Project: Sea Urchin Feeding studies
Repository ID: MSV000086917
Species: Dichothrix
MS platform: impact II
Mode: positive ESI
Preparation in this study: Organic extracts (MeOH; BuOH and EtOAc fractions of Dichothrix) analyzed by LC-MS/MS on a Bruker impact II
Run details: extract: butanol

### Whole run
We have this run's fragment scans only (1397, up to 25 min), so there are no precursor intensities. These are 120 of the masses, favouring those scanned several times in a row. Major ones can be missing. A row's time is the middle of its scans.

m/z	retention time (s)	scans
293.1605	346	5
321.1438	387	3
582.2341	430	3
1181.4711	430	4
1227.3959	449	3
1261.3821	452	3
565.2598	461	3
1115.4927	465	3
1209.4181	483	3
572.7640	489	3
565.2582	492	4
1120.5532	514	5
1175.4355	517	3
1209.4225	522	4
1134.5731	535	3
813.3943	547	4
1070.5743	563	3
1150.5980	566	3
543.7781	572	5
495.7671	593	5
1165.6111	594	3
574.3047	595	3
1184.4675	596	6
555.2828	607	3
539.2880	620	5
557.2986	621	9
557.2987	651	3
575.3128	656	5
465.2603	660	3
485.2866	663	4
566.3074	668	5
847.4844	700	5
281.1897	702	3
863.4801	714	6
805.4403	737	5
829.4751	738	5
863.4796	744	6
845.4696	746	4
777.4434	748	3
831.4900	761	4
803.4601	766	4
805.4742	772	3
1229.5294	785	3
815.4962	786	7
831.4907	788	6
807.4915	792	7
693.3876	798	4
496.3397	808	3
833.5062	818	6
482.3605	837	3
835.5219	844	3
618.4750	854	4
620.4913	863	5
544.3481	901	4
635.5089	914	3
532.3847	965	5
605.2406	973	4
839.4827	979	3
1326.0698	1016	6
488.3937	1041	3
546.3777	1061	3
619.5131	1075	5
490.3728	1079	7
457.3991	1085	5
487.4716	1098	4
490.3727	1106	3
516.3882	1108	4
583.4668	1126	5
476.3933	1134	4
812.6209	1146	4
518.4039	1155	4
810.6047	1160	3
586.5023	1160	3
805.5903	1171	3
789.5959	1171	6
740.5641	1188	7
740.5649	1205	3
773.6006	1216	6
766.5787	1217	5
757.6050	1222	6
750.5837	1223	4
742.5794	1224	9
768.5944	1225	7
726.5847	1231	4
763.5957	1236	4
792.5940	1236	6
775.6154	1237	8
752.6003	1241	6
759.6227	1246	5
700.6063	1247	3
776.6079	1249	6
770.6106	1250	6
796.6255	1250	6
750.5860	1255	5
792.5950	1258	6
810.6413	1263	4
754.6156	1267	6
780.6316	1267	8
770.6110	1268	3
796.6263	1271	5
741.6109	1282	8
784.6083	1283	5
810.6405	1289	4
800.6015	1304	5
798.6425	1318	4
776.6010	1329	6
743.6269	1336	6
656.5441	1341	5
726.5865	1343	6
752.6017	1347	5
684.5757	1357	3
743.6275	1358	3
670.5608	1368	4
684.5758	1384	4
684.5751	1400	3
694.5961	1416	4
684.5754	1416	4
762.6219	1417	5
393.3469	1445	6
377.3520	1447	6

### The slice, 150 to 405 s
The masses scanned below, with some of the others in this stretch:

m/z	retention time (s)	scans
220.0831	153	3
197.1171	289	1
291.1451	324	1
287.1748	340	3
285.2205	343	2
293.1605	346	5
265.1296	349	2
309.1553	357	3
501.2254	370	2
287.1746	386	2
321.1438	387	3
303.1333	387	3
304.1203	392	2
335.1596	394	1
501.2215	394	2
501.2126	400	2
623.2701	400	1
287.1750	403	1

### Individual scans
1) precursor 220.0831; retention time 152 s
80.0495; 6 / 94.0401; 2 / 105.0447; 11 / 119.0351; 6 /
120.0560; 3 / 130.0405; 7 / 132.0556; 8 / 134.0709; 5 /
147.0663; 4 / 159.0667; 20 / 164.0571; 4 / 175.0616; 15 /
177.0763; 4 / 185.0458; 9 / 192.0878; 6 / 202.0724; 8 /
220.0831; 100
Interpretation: C9H9N5O2, [M+H]+: CCC(=O)c1cnc2[nH]c(N)nc(=O)c2n1 or an isomer (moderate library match).
Peak assignments:
  220.0831 C9H10N5O2+ precursor
  202.0724 C9H8N5O+ (H2O lost)
  192.0878 C8H10N5O+ (CO lost)
  185.0458 C9H5N4O+ (H2O + NH3 lost)
  177.0763 C8H9N4O+ (HNCO lost)
  175.0616 C8H7N4O+ (CH3NO lost)
  164.0571 C6H6N5O+ (C3H4O lost)
  159.0667 C8H7N4+ (CH3NO2 lost)
  147.0663 C7H7N4+ (C2H3NO2 lost)
  134.0709 C7H8N3+ (C2H2N2O2 lost)
  132.0556 C7H6N3+ (C2H4N2O2 lost)
  130.0405 C7H4N3+ (C2H6N2O2 lost)
  105.0447 C6H5N2+

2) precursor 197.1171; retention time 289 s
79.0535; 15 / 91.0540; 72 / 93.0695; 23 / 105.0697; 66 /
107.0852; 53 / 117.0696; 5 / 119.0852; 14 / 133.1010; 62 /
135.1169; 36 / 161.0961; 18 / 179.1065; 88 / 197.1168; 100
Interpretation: Formula C11H16O3, ion [M+H]+. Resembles Loliolide (CC1(C)CC(O)CC2(C)OC(=O)C=C12) but not peak for peak; possibly an isomer.
Peak assignments:
  197.1168 C11H17O3+ precursor
  179.1065 C11H15O2+ (H2O lost)
  161.0961 C11H13O+ (2 H2O lost)
  135.1169 C10H15+ (CH2O3 lost)
  133.1010 C10H13+ (CH2O2 + H2O lost)
  119.0852 C9H11+ (C2H6O3 lost)
  107.0852 C8H11+ (C3H6O3 lost)
  105.0697 C8H9+ (C3H8O3 lost)
  93.0695 C7H9+
  91.0540 C7H7+
  79.0535 C6H7+

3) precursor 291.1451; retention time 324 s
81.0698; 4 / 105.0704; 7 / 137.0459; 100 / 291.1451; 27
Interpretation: C14H19N4O3+; most likely C14H18N4O3 as [M+H]+. No structure assigned. Estimated probability 0.71.
Peak assignments:
  291.1451 C14H19N4O3+ precursor
  137.0459 C5H5N4O+
  105.0704 C8H9+
  81.0698 C6H9+

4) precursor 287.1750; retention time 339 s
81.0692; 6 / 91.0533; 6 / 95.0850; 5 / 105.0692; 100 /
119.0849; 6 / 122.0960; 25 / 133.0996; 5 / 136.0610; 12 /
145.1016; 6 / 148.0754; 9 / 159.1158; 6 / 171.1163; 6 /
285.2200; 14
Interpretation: The ion is C17H23N2O2+. Estimated probability 0.99.
Peak assignments:
  171.1163 C13H15+
  159.1158 C12H15+
  148.0754 C9H10NO+
  145.1016 C11H13+
  122.0960 C8H12N+
  119.0849 C9H11+
  105.0692 C8H9+
  95.0850 C7H11+
  91.0533 C7H7+
  81.0692 C6H9+

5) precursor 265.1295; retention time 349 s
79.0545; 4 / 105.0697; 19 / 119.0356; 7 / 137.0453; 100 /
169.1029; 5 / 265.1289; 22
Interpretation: Ranked ion formulas (unconfirmed): C12H17N4O3+ 0.76. Assuming C12H17N4O3+: assigned product ions: 137.0453 C5H5N4O+, 119.0356 C5H3N4+, 105.0697 C8H9+, 79.0545 C6H7+. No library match.

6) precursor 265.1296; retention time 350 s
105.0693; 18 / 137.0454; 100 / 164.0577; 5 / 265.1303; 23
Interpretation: Best ion formula, uncertain: C12H17N4O3+. Estimated probability 0.51.
Peak assignments:
  265.1303 C12H17N4O3+ precursor
  137.0454 C5H5N4O+
  105.0693 C8H9+
Ranked candidates for C12H16N4O3 [M+H]+:
  9-[3-ethyl-5-(hydroxymethyl)oxolan-2-yl]-1H-purin-6-one, CCC1CC(CO)OC1n1cnc2c(=O)[nH]cnc21 0.28
  something else 0.72

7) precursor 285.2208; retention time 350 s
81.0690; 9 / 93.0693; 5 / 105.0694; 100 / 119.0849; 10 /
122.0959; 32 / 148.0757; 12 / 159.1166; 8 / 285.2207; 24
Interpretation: Best ion formula, uncertain: C20H29O+. May be an in-source fragment. Estimated probability 0.73.
Peak assignments:
  285.2207 C20H29O+ precursor
  159.1166 C12H15+
  119.0849 C9H11+
  105.0694 C8H9+
  93.0693 C7H9+
  81.0690 C6H9+

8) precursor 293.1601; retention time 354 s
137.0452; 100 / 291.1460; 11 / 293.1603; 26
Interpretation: C14H21N4O3+; most likely C14H20N4O3 as [M+H]+. No structure assigned. Estimated probability 0.77.
Peak assignments:
  293.1603 C14H21N4O3+ precursor
  137.0452 C5H5N4O+
Ranked candidates for C14H20N4O3 [M+H]+:
  CCC(C)Oc1ncnc2c1ncn2C1CCC(CO)O1 0.07
  CC(C)COc1ncnc2c1ncn2C1CCC(CO)O1 0.04
  [(2S,5R)-5-(6-butoxypurin-9-yl)oxolan-2-yl]methanol, CCCCOc1ncnc2c1ncn2C1CCC(CO)O1 0.04
  something else 0.85

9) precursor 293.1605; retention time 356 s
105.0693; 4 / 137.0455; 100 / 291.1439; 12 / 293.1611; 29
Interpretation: C14H21N4O3+; most likely C14H20N4O3 as [M+H]+. No structure assigned. Estimated probability 0.77.
Peak assignments:
  293.1611 C14H21N4O3+ precursor
  137.0455 C5H5N4O+
  105.0693 C8H9+
Ranked candidates for C14H20N4O3 [M+H]+:
  CCC(C)Oc1ncnc2c1ncn2C1CCC(CO)O1 0.07
  CC(C)COc1ncnc2c1ncn2C1CCC(CO)O1 0.04
  [(2S,5R)-5-(6-butoxypurin-9-yl)oxolan-2-yl]methanol, CCCCOc1ncnc2c1ncn2C1CCC(CO)O1 0.04
  something else 0.85

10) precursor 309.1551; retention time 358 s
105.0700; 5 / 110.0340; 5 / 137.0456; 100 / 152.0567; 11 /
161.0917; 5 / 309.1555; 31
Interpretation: C14H21N4O4+; most likely C14H20N4O4 as [M+H]+. No structure assigned. Estimated probability 0.96.
Peak assignments:
  309.1555 C14H21N4O4+ precursor
  161.0917 C6H13N2O3+
  152.0567 C7H8N2O2+•
  137.0456 C5H5N4O+
  110.0340 C4H4N3O+
  105.0700 C8H9+
Ranked candidates for C14H20N4O4 [M+H]+:
  CCCCOc1ncnc2c1ncn2C1CC(O)C(CO)O1 (in silico) 0.06
  CCC(C)CC1OC(n2cnc3c(=O)[nH]cnc32)C(O)C1O 0.05
  something else 0.89

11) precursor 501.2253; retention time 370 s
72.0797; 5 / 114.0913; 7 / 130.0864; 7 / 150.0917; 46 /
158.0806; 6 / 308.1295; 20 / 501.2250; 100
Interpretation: Small ions: 150.0917 C9H12NO+, 130.0864 C6H12NO2+, 114.0913 C6H12NO+. Ranked ion formulas (unconfirmed): C23H37N2O8S+ 0.15. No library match.

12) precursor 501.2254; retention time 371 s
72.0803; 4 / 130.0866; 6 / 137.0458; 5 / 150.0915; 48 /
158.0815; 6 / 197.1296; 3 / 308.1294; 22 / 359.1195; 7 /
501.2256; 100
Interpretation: Small ions: 158.0815 C7H12NO3+, 150.0915 C9H12NO+, 130.0866 C6H12NO2+, 72.0803 C4H10N+. No formula scored well. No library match.

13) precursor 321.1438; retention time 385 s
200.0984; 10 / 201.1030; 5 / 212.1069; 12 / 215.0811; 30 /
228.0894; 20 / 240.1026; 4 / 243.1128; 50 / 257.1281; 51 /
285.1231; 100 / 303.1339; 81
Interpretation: Best ion formula, uncertain: C16H21N2O5+. Estimated probability 0.59.
Peak assignments:
  303.1339 C16H19N2O4+ (H2O lost)
  285.1231 C16H17N2O3+ (2 H2O lost)
  257.1281 C15H17N2O2+ (CH2O2 + H2O lost)
  243.1128 C14H15N2O2+ (C2H6O3 lost)
  240.1026 C15H14NO2+
  228.0894 C13H12N2O2+•
  215.0811 C12H11N2O2+
  212.1069 C14H14NO+

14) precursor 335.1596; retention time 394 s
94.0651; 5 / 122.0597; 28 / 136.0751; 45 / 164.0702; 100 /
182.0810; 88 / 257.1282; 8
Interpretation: The ion is C17H23N2O5+. Estimated probability 0.97.
Peak assignments:
  257.1282 C15H17N2O2+ (C2H6O3 lost)
  182.0810 C9H12NO3+
  164.0702 C9H10NO2+
  136.0751 C8H10NO+
  122.0597 C7H8NO+
  94.0651 C6H8N+
Ranked candidates for C17H22N2O5 [M+H]+:
  CC(=O)c1c(C)[nH]c(C(=O)N2CC3COCCC3(C(=O)O)C2)c1C 0.34
  something else 0.66

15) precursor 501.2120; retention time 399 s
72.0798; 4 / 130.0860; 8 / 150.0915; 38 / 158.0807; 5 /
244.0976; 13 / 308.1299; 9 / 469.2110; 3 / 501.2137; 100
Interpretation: Small ions: 150.0915 C9H12NO+, 130.0860 C6H12NO2+, 72.0798 C4H10N+. No formula scored well. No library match.

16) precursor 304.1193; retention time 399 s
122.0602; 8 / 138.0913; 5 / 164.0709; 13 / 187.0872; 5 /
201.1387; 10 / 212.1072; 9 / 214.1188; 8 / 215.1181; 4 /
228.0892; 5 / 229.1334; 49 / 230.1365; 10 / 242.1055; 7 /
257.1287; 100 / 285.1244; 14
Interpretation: Best ion formula, uncertain: C16H18NO5+. Another ion of the same compound would help confirm this. Much of the strong signal is not assigned to this ion.

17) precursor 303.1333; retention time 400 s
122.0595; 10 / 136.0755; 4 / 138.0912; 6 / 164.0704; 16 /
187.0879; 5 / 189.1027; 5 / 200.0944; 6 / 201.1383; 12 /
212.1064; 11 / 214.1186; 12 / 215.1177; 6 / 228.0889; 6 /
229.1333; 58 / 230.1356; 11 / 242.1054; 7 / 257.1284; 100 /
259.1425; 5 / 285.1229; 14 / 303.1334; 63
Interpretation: The ion is C16H19N2O4+. Estimated probability 1.00.
Peak assignments:
  303.1334 C16H19N2O4+ precursor
  285.1229 C16H17N2O3+ (H2O lost)
  259.1425 C15H19N2O2+ (CO2 lost)
  257.1284 C15H17N2O2+ (CH2O2 lost)
  229.1333 C14H17N2O+ (C2H2O3 lost)
  215.1177 C13H15N2O+ (C3H4O3 lost)
  212.1064 C14H14NO+ (C2H5NO3 lost)
  201.1383 C13H17N2+
  189.1027 C11H13N2O+
  164.0704 C9H10NO2+
  138.0912 C8H12NO+
  136.0755 C8H10NO+
  122.0595 C7H8NO+

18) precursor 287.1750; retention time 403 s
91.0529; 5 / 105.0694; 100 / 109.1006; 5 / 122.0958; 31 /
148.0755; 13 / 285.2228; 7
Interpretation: The ion is C17H23N2O2+. Estimated probability 0.99.
Peak assignments:
  148.0755 C9H10NO+
  122.0958 C8H12N+
  109.1006 C8H13+
  105.0694 C8H9+

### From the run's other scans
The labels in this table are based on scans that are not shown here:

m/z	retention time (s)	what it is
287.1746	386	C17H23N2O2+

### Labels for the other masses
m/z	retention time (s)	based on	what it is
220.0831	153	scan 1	tentatively CCC(=O)c1cnc2[nH]c(N)nc(=O)c2n1 or an isomer, C9H9N5O2 [M+H]+
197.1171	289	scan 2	tentatively Loliolide or an isomer, C11H16O3 [M+H]+
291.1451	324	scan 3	probably C14H18N4O3 [M+H]+
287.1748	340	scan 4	C17H23N2O2+
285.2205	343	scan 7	tentatively C20H29O+
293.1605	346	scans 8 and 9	probably C14H20N4O3 [M+H]+
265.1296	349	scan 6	tentatively C12H17N4O3+
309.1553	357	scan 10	probably C14H20N4O4 [M+H]+
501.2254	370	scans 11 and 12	not assigned
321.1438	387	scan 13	tentatively C16H21N2O5+
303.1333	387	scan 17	C16H19N2O4+
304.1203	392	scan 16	tentatively C16H18NO5+ (the spectrum may be mixed)
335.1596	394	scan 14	C17H23N2O5+
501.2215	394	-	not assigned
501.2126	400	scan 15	not assigned
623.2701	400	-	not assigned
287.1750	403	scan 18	C17H23N2O2+